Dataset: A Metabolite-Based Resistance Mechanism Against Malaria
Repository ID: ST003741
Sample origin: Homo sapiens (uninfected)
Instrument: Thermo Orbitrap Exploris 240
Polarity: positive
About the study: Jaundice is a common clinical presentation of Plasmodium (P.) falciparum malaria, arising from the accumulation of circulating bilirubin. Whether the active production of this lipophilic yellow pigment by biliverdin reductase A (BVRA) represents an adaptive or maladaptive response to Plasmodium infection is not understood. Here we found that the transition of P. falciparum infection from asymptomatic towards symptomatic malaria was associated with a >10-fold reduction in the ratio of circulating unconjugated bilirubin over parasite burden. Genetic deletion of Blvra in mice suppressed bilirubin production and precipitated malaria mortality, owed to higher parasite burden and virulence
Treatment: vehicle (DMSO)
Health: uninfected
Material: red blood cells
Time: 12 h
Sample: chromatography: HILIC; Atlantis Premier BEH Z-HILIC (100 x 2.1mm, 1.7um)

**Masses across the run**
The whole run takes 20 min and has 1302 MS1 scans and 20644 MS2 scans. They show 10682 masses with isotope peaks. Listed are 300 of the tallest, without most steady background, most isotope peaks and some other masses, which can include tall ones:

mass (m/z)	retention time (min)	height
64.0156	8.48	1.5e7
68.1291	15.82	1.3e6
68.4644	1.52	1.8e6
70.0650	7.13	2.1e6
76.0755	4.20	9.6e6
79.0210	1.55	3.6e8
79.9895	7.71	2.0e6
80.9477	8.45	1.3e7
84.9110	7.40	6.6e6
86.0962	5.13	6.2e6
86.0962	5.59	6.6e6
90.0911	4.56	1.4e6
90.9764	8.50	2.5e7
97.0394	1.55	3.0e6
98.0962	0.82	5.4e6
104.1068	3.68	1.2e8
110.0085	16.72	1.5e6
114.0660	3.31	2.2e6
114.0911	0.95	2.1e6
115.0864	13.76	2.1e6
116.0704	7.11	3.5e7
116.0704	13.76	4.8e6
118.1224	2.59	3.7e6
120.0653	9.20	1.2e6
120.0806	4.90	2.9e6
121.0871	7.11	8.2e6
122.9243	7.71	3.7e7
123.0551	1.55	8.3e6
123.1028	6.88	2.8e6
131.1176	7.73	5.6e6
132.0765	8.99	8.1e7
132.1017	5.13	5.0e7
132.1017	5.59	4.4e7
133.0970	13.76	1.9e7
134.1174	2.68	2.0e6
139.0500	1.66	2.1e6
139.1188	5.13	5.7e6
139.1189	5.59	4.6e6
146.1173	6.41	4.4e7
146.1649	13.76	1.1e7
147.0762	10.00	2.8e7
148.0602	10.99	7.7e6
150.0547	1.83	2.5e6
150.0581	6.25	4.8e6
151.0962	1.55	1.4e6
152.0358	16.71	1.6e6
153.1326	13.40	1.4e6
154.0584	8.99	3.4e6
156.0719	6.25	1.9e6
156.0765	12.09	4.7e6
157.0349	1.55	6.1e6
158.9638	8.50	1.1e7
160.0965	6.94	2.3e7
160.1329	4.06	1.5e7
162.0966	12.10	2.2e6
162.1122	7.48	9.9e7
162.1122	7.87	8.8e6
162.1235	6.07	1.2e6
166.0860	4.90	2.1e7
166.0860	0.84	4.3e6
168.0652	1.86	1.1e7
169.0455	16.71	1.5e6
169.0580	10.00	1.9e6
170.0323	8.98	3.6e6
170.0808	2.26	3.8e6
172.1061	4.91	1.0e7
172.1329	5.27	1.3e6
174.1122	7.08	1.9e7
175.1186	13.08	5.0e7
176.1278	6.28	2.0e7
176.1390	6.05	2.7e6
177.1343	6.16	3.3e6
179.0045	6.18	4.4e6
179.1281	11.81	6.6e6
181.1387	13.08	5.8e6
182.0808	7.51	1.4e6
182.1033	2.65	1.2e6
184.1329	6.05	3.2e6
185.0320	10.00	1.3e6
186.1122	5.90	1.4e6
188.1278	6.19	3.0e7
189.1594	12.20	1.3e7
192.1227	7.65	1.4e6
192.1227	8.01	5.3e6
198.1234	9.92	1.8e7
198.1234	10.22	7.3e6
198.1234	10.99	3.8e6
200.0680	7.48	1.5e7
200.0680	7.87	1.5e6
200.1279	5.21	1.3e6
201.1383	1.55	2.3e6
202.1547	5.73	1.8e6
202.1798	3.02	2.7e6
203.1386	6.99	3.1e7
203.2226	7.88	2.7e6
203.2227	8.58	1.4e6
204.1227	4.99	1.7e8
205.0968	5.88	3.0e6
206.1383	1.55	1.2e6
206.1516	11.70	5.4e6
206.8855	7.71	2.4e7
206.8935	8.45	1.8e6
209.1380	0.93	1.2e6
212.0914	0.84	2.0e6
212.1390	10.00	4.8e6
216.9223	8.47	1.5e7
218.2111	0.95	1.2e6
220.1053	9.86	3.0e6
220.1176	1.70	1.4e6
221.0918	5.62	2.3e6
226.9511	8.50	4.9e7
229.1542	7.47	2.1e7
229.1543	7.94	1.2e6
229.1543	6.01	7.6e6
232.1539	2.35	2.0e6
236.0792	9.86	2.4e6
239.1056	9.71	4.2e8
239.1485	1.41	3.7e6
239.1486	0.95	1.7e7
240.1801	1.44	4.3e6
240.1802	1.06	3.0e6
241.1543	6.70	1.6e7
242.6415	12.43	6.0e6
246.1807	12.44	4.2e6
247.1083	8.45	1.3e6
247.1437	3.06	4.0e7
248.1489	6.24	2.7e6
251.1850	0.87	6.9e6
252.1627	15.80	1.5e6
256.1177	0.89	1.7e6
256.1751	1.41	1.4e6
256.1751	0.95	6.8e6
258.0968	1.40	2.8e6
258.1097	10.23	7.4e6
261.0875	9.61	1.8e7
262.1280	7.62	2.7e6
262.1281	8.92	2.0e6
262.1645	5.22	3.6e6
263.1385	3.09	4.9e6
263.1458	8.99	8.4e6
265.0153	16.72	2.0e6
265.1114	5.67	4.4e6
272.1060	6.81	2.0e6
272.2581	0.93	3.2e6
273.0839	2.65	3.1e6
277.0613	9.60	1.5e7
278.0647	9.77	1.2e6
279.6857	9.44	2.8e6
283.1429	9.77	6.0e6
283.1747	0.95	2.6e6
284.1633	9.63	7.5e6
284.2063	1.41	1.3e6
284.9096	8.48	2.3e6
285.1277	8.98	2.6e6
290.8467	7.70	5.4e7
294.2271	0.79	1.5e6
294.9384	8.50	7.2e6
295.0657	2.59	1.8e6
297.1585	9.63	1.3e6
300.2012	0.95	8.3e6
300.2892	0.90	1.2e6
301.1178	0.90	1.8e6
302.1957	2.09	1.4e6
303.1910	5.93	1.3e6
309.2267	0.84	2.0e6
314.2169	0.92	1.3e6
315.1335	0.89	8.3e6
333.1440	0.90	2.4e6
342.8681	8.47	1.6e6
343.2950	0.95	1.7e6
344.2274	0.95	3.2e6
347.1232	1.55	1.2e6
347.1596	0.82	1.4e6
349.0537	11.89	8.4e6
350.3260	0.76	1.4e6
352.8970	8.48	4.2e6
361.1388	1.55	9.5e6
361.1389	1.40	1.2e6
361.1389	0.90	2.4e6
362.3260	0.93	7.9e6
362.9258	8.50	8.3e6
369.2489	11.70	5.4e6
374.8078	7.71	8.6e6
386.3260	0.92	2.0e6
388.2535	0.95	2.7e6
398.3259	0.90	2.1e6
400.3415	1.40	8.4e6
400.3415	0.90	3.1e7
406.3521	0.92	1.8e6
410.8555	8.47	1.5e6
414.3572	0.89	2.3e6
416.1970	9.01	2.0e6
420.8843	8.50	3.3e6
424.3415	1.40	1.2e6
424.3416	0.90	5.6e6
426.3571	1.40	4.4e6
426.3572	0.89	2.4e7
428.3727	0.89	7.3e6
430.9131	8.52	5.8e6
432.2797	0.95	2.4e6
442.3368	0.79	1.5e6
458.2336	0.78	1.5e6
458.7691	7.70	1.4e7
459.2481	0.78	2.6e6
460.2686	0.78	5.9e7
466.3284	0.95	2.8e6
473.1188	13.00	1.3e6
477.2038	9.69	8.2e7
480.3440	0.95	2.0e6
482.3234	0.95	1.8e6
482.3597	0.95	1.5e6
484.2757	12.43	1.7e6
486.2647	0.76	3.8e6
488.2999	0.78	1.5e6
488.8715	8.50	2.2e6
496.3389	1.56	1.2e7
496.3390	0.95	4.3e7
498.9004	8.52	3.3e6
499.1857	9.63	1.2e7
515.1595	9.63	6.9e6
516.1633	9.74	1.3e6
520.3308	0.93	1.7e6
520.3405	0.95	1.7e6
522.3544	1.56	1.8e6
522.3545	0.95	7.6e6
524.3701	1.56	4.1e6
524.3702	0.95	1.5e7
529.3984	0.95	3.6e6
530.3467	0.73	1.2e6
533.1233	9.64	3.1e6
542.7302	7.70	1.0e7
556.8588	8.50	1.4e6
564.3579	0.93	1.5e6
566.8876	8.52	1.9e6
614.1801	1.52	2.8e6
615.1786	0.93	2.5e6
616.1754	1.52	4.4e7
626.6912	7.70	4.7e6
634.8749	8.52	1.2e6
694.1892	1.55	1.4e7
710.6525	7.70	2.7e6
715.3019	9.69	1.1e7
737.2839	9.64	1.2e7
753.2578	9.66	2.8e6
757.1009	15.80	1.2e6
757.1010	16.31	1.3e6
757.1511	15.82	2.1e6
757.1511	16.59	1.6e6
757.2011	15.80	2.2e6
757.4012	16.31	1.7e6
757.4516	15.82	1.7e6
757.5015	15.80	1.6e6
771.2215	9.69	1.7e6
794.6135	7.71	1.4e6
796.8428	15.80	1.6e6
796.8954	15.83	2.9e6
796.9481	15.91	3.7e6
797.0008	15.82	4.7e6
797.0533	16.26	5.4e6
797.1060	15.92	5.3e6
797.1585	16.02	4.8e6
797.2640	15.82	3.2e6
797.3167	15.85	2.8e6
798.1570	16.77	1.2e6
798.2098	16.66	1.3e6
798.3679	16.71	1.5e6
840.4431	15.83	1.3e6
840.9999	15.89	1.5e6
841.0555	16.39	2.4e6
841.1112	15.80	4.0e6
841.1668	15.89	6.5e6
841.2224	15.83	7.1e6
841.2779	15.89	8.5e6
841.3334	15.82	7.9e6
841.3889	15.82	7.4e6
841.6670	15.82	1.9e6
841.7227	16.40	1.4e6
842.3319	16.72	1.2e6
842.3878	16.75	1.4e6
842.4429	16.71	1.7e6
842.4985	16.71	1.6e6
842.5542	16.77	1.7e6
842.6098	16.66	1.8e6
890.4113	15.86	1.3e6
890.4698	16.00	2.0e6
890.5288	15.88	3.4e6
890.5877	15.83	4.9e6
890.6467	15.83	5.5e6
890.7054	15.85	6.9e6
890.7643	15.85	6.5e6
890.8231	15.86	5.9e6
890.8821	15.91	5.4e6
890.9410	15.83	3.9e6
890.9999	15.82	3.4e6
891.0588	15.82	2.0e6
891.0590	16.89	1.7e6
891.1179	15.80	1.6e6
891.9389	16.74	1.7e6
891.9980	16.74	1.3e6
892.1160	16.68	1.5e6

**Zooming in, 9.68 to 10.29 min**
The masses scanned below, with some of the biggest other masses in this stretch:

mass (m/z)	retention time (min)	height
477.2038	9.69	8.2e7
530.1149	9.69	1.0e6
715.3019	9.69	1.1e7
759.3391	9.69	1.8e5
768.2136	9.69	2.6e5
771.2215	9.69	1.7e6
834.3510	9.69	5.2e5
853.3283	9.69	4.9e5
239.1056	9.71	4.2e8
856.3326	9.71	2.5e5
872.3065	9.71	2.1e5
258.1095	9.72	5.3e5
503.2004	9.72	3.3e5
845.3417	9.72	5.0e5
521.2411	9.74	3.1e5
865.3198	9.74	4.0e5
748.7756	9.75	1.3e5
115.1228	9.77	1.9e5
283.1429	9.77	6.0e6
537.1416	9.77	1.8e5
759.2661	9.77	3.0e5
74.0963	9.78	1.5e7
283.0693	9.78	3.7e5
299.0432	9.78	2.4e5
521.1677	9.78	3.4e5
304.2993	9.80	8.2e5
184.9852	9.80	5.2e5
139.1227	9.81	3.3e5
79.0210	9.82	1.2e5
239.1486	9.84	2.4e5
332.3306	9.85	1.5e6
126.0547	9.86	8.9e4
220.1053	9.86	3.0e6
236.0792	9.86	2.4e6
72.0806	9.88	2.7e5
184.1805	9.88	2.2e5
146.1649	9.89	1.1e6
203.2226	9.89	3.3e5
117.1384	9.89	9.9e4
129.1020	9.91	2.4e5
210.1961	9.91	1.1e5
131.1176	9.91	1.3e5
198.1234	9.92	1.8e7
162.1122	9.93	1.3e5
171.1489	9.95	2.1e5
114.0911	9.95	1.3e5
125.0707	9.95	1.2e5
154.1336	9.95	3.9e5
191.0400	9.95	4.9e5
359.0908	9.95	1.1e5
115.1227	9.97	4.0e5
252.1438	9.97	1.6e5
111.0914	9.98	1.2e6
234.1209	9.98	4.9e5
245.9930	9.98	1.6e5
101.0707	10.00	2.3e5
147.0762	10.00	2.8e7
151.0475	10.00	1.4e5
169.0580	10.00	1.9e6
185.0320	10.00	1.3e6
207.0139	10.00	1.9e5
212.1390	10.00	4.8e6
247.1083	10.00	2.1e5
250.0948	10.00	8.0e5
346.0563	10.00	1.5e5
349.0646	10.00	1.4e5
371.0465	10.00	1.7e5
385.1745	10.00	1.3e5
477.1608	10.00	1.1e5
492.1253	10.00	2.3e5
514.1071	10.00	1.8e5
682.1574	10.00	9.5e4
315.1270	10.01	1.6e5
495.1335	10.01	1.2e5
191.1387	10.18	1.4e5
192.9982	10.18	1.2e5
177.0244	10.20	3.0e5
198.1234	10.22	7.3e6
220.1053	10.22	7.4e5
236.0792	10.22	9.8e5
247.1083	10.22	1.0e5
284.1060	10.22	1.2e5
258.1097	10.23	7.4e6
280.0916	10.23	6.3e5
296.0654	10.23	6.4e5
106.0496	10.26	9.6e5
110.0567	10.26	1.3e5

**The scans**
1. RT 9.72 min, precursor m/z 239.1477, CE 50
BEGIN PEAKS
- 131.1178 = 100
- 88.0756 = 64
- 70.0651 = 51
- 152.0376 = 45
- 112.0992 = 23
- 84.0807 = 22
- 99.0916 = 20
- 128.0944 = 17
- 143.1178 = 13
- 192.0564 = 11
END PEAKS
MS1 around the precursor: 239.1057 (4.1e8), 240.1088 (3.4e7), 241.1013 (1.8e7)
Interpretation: Fragments with one fitting formula: 131.1178 C6H15N2O+, 99.0916 C5H11N2+, 88.0756 C4H10NO+, 84.0807 C5H10N+, 70.0651 C4H8N+. Often a marker: 84.0807 (lysine or pipecolate immonium), 70.0651 (proline immonium); isomers are possible. The spectrum may be mixed.

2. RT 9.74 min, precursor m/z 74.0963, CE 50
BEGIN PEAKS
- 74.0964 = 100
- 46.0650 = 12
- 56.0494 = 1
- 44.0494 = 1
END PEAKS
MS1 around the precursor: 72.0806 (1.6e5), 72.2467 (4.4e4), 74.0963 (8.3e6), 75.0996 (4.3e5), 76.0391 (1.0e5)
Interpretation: Peaks explained: 46.0650 C2H8N+, 44.0494 C2H6N+. Ion formula C4H12N+; adduct and structure open. Class: Organonitrogen compounds. Possibly formed in the source.

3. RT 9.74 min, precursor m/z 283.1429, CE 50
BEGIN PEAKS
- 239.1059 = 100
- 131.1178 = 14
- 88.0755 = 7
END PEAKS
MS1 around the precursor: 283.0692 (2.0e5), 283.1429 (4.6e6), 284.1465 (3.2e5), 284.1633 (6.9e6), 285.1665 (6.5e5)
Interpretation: Ranked ion formulas (unconfirmed): C17H19N2O2+, score 0.44. Fragments with one fitting formula: 131.1178 C6H15N2O+, 88.0755 C4H10NO+.

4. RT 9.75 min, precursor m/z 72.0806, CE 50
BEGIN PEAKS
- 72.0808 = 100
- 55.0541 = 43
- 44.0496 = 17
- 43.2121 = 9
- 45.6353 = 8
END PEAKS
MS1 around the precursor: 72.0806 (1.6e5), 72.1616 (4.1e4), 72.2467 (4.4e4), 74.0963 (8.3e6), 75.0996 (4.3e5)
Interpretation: Assigned ions: 55.0541 C4H7+, 44.0496 C2H6N+. Ion C4H10N+, likely [M+H]+ of C4H9N; structure open.
Possible structures (probability):
- Pyrrolidine, C1CCNC1 as [M+H]+ (22%)
- 1-aminobutan-2-ol, CCC(O)CN as [M+H-H2O]+ (3%)
- none of these (75%)

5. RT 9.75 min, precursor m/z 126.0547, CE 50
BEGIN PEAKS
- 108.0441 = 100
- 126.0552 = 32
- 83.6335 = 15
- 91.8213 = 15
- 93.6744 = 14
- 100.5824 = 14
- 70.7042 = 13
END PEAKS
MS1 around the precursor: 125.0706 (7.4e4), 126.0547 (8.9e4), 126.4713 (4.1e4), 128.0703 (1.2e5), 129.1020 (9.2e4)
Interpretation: Ion formula C6H8NO2+; adduct and structure open. This scan alone may not settle the call.

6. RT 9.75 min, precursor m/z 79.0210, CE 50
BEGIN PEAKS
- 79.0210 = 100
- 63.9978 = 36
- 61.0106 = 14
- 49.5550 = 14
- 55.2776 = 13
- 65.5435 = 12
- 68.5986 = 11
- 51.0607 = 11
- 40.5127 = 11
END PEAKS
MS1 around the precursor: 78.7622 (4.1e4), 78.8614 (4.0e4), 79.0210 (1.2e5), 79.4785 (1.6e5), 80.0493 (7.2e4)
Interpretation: Ion C2H7OS+, likely [M+H]+ of C2H6OS; structure open. The spectrum may be mixed.

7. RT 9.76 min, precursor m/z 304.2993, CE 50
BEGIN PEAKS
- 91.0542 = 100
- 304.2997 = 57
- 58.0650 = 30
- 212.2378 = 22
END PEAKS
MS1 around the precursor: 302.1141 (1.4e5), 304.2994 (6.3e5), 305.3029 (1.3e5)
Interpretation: Fragments: 212.2378 C14H30N+, 91.0542 C7H7+, 58.0650 C3H8N+. [M]+ of C21H38N: Benzododecinium, CCCCCCCCCCCC[N+](C)(C)Cc1ccccc1, or an isomer much like it.

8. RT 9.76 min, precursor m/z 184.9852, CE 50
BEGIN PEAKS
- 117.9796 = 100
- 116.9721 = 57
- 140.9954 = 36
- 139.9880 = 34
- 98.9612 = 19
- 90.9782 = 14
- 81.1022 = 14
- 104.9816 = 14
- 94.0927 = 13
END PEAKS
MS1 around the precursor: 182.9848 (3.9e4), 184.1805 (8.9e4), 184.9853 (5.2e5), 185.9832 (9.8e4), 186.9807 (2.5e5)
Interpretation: Likely inorganic or metal-containing ion.

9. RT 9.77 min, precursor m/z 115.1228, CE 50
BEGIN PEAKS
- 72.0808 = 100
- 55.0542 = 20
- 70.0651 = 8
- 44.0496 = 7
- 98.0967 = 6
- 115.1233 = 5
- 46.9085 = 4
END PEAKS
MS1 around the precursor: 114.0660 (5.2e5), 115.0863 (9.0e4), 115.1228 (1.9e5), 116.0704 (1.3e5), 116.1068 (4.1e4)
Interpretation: Fragments: 72.0808 C4H10N+, 70.0651 C4H8N+, 55.0542 C4H7+. Ion C6H15N2+, likely [M+H]+ of C6H14N2; structure open.
Possible structures for C6H14N2 [M+H]+ (probability):
- 2,4,5-trimethylimidazolidine, CC1NC(C)C(C)N1 (5%)
- 2-methyl-1,3-diazepane, CC1NCCCCN1 (4%)
- N'-ethenylbutane-1,4-diamine, C=CNCCCCN (4%)
- 2-(aziridin-1-yl)-2-methylpropan-1-amine, CC(C)(CN)N1CC1 (3%)
- none of these (84%)

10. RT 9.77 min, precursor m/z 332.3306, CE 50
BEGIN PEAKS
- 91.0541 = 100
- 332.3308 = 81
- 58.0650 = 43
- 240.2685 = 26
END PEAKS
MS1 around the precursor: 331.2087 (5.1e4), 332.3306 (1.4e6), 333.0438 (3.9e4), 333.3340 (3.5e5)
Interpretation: Assigned ions: 240.2685 C16H34N+, 91.0541 C7H7+, 58.0650 C3H8N+. Ion formula C23H42N+; adduct and structure open.

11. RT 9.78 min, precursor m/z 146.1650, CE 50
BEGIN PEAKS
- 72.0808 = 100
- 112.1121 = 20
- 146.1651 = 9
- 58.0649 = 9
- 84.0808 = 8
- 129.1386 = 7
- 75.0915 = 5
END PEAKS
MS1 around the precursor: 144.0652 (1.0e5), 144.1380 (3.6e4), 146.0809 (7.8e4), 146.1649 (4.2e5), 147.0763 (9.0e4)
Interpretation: Neutral losses: H3N (ammonia) to 129.1386. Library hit: spermidine; C7H19N3; [M+H]+; NCCCCNCCCN.

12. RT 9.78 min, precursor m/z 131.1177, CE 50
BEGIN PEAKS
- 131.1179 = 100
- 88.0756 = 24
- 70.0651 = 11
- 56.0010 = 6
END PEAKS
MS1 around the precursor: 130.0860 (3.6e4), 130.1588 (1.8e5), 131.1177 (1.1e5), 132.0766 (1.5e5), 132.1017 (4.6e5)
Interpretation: Peaks explained: 88.0756 C4H10NO+, 70.0651 C4H8N+. Ion formula C6H15N2O+; adduct and structure open. Possibly formed in the source.

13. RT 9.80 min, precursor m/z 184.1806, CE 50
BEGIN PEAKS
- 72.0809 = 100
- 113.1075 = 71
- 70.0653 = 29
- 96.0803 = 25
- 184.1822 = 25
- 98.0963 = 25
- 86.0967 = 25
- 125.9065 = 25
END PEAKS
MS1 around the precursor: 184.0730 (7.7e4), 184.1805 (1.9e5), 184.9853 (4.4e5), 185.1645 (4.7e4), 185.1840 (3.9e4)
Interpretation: Ion C10H22N3+, likely [M+H]+ of C10H21N3; structure open.
Possible structures for C10H21N3 [M+H]+ (probability):
- N'-(3,4,5,6-tetrahydro-2H-azepin-7-yl)butane-1,4-diamine, NCCCCNC1=NCCCCC1 (18%)
- none of these (82%)

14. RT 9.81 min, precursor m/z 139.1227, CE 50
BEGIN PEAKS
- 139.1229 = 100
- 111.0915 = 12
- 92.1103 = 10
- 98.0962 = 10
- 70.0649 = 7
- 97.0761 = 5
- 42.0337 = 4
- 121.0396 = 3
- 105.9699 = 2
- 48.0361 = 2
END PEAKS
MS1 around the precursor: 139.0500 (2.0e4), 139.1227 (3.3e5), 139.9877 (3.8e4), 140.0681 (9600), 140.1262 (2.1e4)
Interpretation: Fragments: 111.0915 C6H11N2+, 98.0962 C6H12N+, 70.0649 C4H8N+. Ion formula C8H15N2+; adduct and structure open.

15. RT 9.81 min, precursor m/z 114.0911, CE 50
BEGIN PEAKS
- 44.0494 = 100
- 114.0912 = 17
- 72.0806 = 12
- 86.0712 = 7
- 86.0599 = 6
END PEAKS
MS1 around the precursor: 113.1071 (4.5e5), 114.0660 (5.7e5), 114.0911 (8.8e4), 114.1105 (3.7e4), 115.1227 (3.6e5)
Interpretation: Ion formula C6H12NO+; adduct and structure open.

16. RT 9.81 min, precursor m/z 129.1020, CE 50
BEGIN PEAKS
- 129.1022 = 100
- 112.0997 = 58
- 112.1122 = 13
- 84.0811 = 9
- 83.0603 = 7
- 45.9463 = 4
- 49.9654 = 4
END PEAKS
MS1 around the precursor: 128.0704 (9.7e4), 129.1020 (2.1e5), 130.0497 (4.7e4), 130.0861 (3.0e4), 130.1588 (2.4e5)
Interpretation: Fragment formulas: 84.0811 C5H10N+, 83.0603 C4H7N2+. Ion formula C6H13N2O+; adduct and structure open.
Possible structures for C6H12N2O [M+H]+ (probability):
- 1-oxido-4-aza-1-azoniabicyclo[2.2.2]octane, [O-][N+]12CCN(CC1)CC2 (22%)
- 6-hydroxy-1,6-diazabicyclo[3.2.1]octane, ON1CN2CCCC1C2 (4%)
- none of these (74%)

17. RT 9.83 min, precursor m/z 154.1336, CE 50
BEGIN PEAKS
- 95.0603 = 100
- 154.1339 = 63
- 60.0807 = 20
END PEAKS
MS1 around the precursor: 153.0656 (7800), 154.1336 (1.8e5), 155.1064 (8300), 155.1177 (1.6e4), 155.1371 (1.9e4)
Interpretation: Assigned ions: 95.0603 C5H7N2+, 60.0807 C3H10N+. Ion formula C8H16N3+; adduct and structure open. Possibly formed in the source.

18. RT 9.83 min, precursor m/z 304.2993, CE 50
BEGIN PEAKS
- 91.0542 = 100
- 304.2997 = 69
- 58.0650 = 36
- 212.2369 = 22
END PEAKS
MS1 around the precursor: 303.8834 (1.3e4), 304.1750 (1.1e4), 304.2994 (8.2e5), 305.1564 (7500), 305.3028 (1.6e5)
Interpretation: Peaks explained: 212.2369 C14H30N+, 91.0542 C7H7+, 58.0650 C3H8N+. [M]+ of C21H38N: Benzododecinium, CCCCCCCCCCCC[N+](C)(C)Cc1ccccc1, or an isomer much like it. Class: Benzene and substituted derivatives.

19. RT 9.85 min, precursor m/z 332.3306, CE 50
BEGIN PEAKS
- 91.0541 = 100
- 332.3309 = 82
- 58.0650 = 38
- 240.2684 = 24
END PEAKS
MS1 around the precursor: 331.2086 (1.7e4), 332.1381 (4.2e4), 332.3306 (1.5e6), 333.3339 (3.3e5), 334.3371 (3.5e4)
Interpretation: Ion formula C23H42N+; adduct and structure open. Class: Benzene and substituted derivatives.

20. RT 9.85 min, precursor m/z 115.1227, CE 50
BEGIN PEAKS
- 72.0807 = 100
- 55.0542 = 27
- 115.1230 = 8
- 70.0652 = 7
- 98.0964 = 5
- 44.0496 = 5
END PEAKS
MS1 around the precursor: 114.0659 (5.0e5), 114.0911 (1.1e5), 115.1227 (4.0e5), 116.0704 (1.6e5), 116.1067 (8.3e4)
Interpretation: Fragment formulas: 98.0964 C6H12N+, 72.0807 C4H10N+, 70.0652 C4H8N+, 55.0542 C4H7+. Ion C6H15N2+, likely [M+H]+ of C6H14N2; structure open.
Possible structures for C6H14N2 [M+H]+ (probability):
- 2,4,5-trimethylimidazolidine, CC1NC(C)C(C)N1 (5%)
- 2-methyl-1,3-diazepane, CC1NCCCCN1 (4%)
- N'-ethenylbutane-1,4-diamine, C=CNCCCCN (4%)
- 2-(aziridin-1-yl)-2-methylpropan-1-amine, CC(C)(CN)N1CC1 (3%)
- none of these (84%)

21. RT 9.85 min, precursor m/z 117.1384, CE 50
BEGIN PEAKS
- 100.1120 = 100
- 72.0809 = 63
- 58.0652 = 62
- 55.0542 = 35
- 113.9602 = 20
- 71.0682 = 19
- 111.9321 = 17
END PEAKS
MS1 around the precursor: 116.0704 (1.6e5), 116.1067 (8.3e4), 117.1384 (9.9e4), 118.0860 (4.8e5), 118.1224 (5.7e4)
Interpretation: Assigned product ions: 100.1120 C6H14N+, 72.0809 C4H10N+, 58.0652 C3H8N+, 55.0542 C4H7+. Ion C6H17N2+, likely [M+H]+ of C6H16N2; structure open. Class: Organonitrogen compounds.
Possible structures for C6H16N2 [M+H]+ (probability):
- N',N',2-trimethylpropane-1,3-diamine, CC(CN)CN(C)C (11%)
- N',N'-dimethylbutane-1,4-diamine, CN(C)CCCCN (9%)
- none of these (80%)

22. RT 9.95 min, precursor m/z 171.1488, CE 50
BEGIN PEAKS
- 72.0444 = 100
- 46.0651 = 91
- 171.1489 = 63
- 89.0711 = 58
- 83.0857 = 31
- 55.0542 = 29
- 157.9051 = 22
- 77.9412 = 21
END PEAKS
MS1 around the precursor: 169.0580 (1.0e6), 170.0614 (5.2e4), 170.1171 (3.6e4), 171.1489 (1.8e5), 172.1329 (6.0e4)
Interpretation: Assigned product ions: 89.0711 C3H9N2O+, 72.0444 C3H6NO+, 46.0651 C2H8N+. C9H18N2O, seen as [M+H]+; assigned to 3-Cyclohexyl-1,1-dimethylurea, CN(C)C(=O)NC1CCCCC1.
Possible structures for C9H18N2O [M+H]+ (probability):
- 3-Cyclohexyl-1,1-dimethylurea, CN(C)C(=O)NC1CCCCC1 (92%)
- none of these (8%)

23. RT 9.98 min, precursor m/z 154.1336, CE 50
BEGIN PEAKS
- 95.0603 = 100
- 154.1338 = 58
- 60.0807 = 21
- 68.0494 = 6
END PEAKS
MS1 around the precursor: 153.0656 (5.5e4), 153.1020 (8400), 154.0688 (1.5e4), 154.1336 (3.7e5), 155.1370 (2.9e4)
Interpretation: Peaks explained: 95.0603 C5H7N2+, 68.0494 C4H6N+, 60.0807 C3H10N+. Ion formula C8H16N3+; adduct and structure open. Possibly formed in the source.

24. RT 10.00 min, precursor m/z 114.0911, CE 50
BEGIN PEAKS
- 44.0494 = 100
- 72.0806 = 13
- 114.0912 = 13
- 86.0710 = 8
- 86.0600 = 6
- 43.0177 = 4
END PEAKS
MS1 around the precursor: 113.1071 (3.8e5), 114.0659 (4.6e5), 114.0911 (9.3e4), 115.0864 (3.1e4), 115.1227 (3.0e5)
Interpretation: Fragments: 86.0600 C4H8NO+, 72.0806 C4H10N+, 44.0494 C2H6N+, 43.0177 C2H3O+. Ion formula C6H12NO+; adduct and structure open.

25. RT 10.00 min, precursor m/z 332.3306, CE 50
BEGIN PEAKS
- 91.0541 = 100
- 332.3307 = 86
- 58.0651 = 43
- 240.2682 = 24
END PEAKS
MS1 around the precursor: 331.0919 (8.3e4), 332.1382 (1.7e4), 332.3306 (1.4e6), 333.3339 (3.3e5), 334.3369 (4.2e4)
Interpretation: Assigned ions: 240.2682 C16H34N+, 91.0541 C7H7+, 58.0651 C3H8N+. Ion formula C23H42N+; adduct and structure open.

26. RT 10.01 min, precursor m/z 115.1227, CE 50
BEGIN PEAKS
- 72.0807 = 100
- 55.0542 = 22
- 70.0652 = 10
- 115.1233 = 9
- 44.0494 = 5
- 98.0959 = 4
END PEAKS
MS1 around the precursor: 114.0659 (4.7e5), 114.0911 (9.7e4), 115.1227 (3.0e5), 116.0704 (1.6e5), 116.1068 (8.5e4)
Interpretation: Fragments: 72.0807 C4H10N+, 70.0652 C4H8N+, 55.0542 C4H7+, 44.0494 C2H6N+. Ion C6H15N2+, likely [M+H]+ of C6H14N2; structure open.
Possible structures for C6H14N2 [M+H]+ (probability):
- 2,4,5-trimethylimidazolidine, CC1NC(C)C(C)N1 (5%)
- 2-methyl-1,3-diazepane, CC1NCCCCN1 (4%)
- N'-ethenylbutane-1,4-diamine, C=CNCCCCN (4%)
- 2-(aziridin-1-yl)-2-methylpropan-1-amine, CC(C)(CN)N1CC1 (3%)
- none of these (84%)

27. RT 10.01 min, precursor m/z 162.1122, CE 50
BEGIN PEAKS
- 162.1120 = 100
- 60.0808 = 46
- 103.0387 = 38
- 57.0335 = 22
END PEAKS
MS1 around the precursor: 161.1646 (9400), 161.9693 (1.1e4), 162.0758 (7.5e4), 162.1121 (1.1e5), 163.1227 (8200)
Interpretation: Fragment formulas: 103.0387 C4H7O3+, 60.0808 C3H10N+, 57.0335 C3H5O+. Ion formula C7H16NO3+; adduct and structure open.

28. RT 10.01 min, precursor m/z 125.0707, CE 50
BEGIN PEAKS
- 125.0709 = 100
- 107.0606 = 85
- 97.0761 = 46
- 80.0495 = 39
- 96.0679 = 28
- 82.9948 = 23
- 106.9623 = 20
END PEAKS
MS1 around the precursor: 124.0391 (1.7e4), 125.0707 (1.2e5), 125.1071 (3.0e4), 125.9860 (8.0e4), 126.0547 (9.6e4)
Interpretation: Fragments: 107.0606 C6H7N2+, 97.0761 C5H9N2+, 80.0495 C5H6N+. Ion formula C6H9N2O+; adduct and structure open.

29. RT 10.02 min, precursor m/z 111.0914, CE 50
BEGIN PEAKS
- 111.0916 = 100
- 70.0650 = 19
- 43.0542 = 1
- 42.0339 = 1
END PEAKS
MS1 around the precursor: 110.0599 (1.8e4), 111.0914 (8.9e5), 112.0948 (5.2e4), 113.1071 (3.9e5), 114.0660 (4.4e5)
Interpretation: Fragment formulas: 70.0650 C4H8N+, 43.0542 C3H7+, 42.0339 C2H4N+. Ion formula C6H11N2+; adduct and structure open.

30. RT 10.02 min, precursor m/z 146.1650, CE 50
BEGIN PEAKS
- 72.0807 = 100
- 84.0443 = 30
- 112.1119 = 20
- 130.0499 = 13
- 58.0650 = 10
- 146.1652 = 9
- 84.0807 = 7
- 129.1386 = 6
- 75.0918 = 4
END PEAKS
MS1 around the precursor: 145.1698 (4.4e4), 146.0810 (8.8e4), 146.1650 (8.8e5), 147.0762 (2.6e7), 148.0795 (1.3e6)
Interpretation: Assigned product ions: 72.0807 C4H10N+, 58.0650 C3H8N+. C7H19N3, seen as [M+H]+. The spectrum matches spermidine, NCCCCNCCCN (MSI level 2).

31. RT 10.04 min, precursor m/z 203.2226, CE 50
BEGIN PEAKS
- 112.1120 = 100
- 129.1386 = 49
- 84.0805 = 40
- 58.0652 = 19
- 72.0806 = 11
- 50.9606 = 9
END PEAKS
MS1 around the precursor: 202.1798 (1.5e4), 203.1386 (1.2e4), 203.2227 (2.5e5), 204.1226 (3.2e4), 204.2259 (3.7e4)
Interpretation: [M+H]+ of Spermine (C10H26N4); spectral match. NCCCNCCCCNCCCN

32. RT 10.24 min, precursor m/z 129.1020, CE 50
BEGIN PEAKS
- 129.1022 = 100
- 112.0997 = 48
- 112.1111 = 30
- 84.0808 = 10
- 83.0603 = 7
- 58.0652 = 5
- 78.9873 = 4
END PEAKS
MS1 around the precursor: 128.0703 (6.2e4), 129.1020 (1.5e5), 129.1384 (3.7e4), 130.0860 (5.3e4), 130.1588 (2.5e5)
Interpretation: Assigned product ions: 84.0808 C5H10N+, 83.0603 C4H7N2+, 58.0652 C3H8N+. Ion formula C6H13N2O+; adduct and structure open.
Possible structures for C6H12N2O [M+H]+ (probability):
- 1-oxido-4-aza-1-azoniabicyclo[2.2.2]octane, [O-][N+]12CCN(CC1)CC2 (22%)
- 6-hydroxy-1,6-diazabicyclo[3.2.1]octane, ON1CN2CCCC1C2 (4%)
- none of these (74%)

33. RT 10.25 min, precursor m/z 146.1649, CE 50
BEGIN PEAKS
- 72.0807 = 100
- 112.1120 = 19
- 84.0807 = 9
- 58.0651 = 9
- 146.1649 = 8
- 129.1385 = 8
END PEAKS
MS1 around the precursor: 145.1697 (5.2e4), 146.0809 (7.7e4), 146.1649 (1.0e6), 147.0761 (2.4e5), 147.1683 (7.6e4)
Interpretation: Neutral losses: H3N (ammonia) to 129.1385. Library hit: spermidine; C7H19N3; [M+H]+; NCCCNCCCCN.

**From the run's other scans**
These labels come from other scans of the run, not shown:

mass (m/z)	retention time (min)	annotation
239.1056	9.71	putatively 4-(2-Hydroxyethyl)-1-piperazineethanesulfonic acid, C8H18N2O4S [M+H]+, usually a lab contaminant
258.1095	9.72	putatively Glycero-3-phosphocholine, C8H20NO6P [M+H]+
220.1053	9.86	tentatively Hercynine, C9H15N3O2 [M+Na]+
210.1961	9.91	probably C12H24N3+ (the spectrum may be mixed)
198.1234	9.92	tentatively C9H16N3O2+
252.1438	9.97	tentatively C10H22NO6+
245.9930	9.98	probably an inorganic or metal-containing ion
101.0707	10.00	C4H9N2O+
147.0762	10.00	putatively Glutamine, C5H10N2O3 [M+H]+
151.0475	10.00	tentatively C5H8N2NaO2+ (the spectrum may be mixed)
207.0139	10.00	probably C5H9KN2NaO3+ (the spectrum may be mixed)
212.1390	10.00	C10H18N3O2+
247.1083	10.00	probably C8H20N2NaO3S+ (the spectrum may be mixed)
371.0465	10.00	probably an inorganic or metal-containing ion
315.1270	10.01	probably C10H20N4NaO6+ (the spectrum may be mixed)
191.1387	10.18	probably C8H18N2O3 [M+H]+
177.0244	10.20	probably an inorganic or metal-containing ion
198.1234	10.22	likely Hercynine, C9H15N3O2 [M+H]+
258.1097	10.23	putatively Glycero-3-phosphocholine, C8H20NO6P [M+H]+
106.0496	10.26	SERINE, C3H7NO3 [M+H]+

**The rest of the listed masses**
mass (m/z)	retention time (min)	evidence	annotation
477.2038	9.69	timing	probably [2M+H]+ of the molecule that gives 239.1056 (C8H18N2O4S), usually a lab contaminant
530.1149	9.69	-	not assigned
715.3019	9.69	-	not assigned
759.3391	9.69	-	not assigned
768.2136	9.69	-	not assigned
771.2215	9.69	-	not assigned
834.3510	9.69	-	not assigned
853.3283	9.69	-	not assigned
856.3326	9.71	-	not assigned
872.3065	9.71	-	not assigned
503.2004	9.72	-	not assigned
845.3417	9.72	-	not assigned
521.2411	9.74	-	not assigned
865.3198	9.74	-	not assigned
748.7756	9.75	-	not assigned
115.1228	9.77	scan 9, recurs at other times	probably C6H14N2 [M+H]+ (perhaps background, or a peak's tail)
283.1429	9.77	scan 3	not assigned
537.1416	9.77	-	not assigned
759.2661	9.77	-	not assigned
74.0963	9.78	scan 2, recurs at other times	C4H12N+ (perhaps background, or a peak's tail)
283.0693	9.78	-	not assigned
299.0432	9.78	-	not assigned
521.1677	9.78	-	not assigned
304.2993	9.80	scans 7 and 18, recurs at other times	Benzododecinium or an isomer, C21H38N [M]+, usually a lab contaminant (perhaps background, or a peak's tail)
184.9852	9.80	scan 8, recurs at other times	probably an inorganic or metal-containing ion (perhaps background, or a peak's tail)
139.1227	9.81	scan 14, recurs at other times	C8H15N2+ (perhaps background, or a peak's tail)
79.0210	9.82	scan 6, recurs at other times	probably C2H6OS [M+H]+ (the spectrum may be mixed) (perhaps background, or a peak's tail)
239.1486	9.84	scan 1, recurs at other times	not assigned (perhaps background, or a peak's tail)
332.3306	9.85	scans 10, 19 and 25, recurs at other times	C23H42N+ (perhaps background, or a peak's tail)
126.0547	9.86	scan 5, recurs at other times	probably C6H8NO2+ (perhaps background, or a peak's tail)
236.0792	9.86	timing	probably [M+K]+ of the molecule that gives 220.1053 (tentatively Hercynine)
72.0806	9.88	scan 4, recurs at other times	probably C4H9N [M+H]+ (perhaps background, or a peak's tail)
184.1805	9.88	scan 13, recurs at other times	probably C10H21N3 [M+H]+ (perhaps background, or a peak's tail)
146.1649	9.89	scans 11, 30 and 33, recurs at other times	putatively spermidine, C7H19N3 [M+H]+ (perhaps background, or a peak's tail)
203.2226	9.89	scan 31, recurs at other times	putatively Spermine, C10H26N4 [M+H]+ (perhaps background, or a peak's tail)
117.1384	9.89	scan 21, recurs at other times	probably C6H16N2 [M+H]+ (perhaps background, or a peak's tail)
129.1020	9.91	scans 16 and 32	C6H13N2O+
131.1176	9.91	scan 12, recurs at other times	C6H15N2O+ (perhaps background, or a peak's tail)
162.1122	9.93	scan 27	C7H16NO3+
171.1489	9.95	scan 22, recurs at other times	3-Cyclohexyl-1,1-dimethylurea, C9H18N2O [M+H]+ (perhaps background, or a peak's tail)
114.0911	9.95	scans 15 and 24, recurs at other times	C6H12NO+ (perhaps background, or a peak's tail)
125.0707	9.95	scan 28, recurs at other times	C6H9N2O+ (perhaps background, or a peak's tail)
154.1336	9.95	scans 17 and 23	C8H16N3+
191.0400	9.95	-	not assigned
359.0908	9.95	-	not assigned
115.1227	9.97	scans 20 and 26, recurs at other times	probably C6H14N2 [M+H]+ (perhaps background, or a peak's tail)
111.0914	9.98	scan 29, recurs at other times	C6H11N2+ (perhaps background, or a peak's tail)
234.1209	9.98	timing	probably [M+Na]+ of the molecule that gives 212.1390 (C10H17N3O2)
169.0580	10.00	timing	probably [M+Na]+ of the molecule that gives 147.0762 (putatively Glutamine)
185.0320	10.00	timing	probably [M+K]+ of the molecule that gives 147.0762 (putatively Glutamine)
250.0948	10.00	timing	probably [M+K]+ of the molecule that gives 212.1390 (C10H17N3O2)
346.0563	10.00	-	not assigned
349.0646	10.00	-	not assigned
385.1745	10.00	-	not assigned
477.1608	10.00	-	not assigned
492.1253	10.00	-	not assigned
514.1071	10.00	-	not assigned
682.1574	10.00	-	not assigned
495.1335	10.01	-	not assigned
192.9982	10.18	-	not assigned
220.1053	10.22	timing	probably [M+Na]+ of the molecule that gives 198.1234 (likely Hercynine)
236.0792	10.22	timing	probably [M+K]+ of the molecule that gives 198.1234 (likely Hercynine)
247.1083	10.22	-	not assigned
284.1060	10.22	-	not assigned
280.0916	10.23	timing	probably [M+Na]+ of the molecule that gives 258.1097 (putatively Glycero-3-phosphocholine)
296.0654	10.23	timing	probably [M+K]+ of the molecule that gives 258.1097 (putatively Glycero-3-phosphocholine)
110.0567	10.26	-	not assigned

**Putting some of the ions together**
- At 9.71 min, 2 masses probably come from one molecule, putatively 4-(2-Hydroxyethyl)-1-piperazineethanesulfonic acid (C8H18N2O4S), usually a lab contaminant: 239.1056 [M+H]+ and 477.2038 [2M+H]+.
- At 9.86 min, 2 masses probably come from one molecule, tentatively Hercynine (C9H15N3O2): 220.1053 [M+Na]+ and 236.0792 [M+K]+.
- At 10.00 min, 3 masses probably come from one molecule, putatively Glutamine (C5H10N2O3): 147.0762 [M+H]+, 169.0580 [M+Na]+ and 185.0320 [M+K]+.
- At 10.00 min, 3 masses probably come from one molecule, C10H17N3O2: 212.1390 [M+H]+, 234.1209 [M+Na]+ and 250.0948 [M+K]+.
- At 10.22 min, 3 masses probably come from one molecule, likely Hercynine (C9H15N3O2): 198.1234 [M+H]+, 220.1053 [M+Na]+ and 236.0792 [M+K]+.
- At 10.23 min, 3 masses probably come from one molecule, putatively Glycero-3-phosphocholine (C8H20NO6P): 258.1097 [M+H]+, 280.0916 [M+Na]+ and 296.0654 [M+K]+.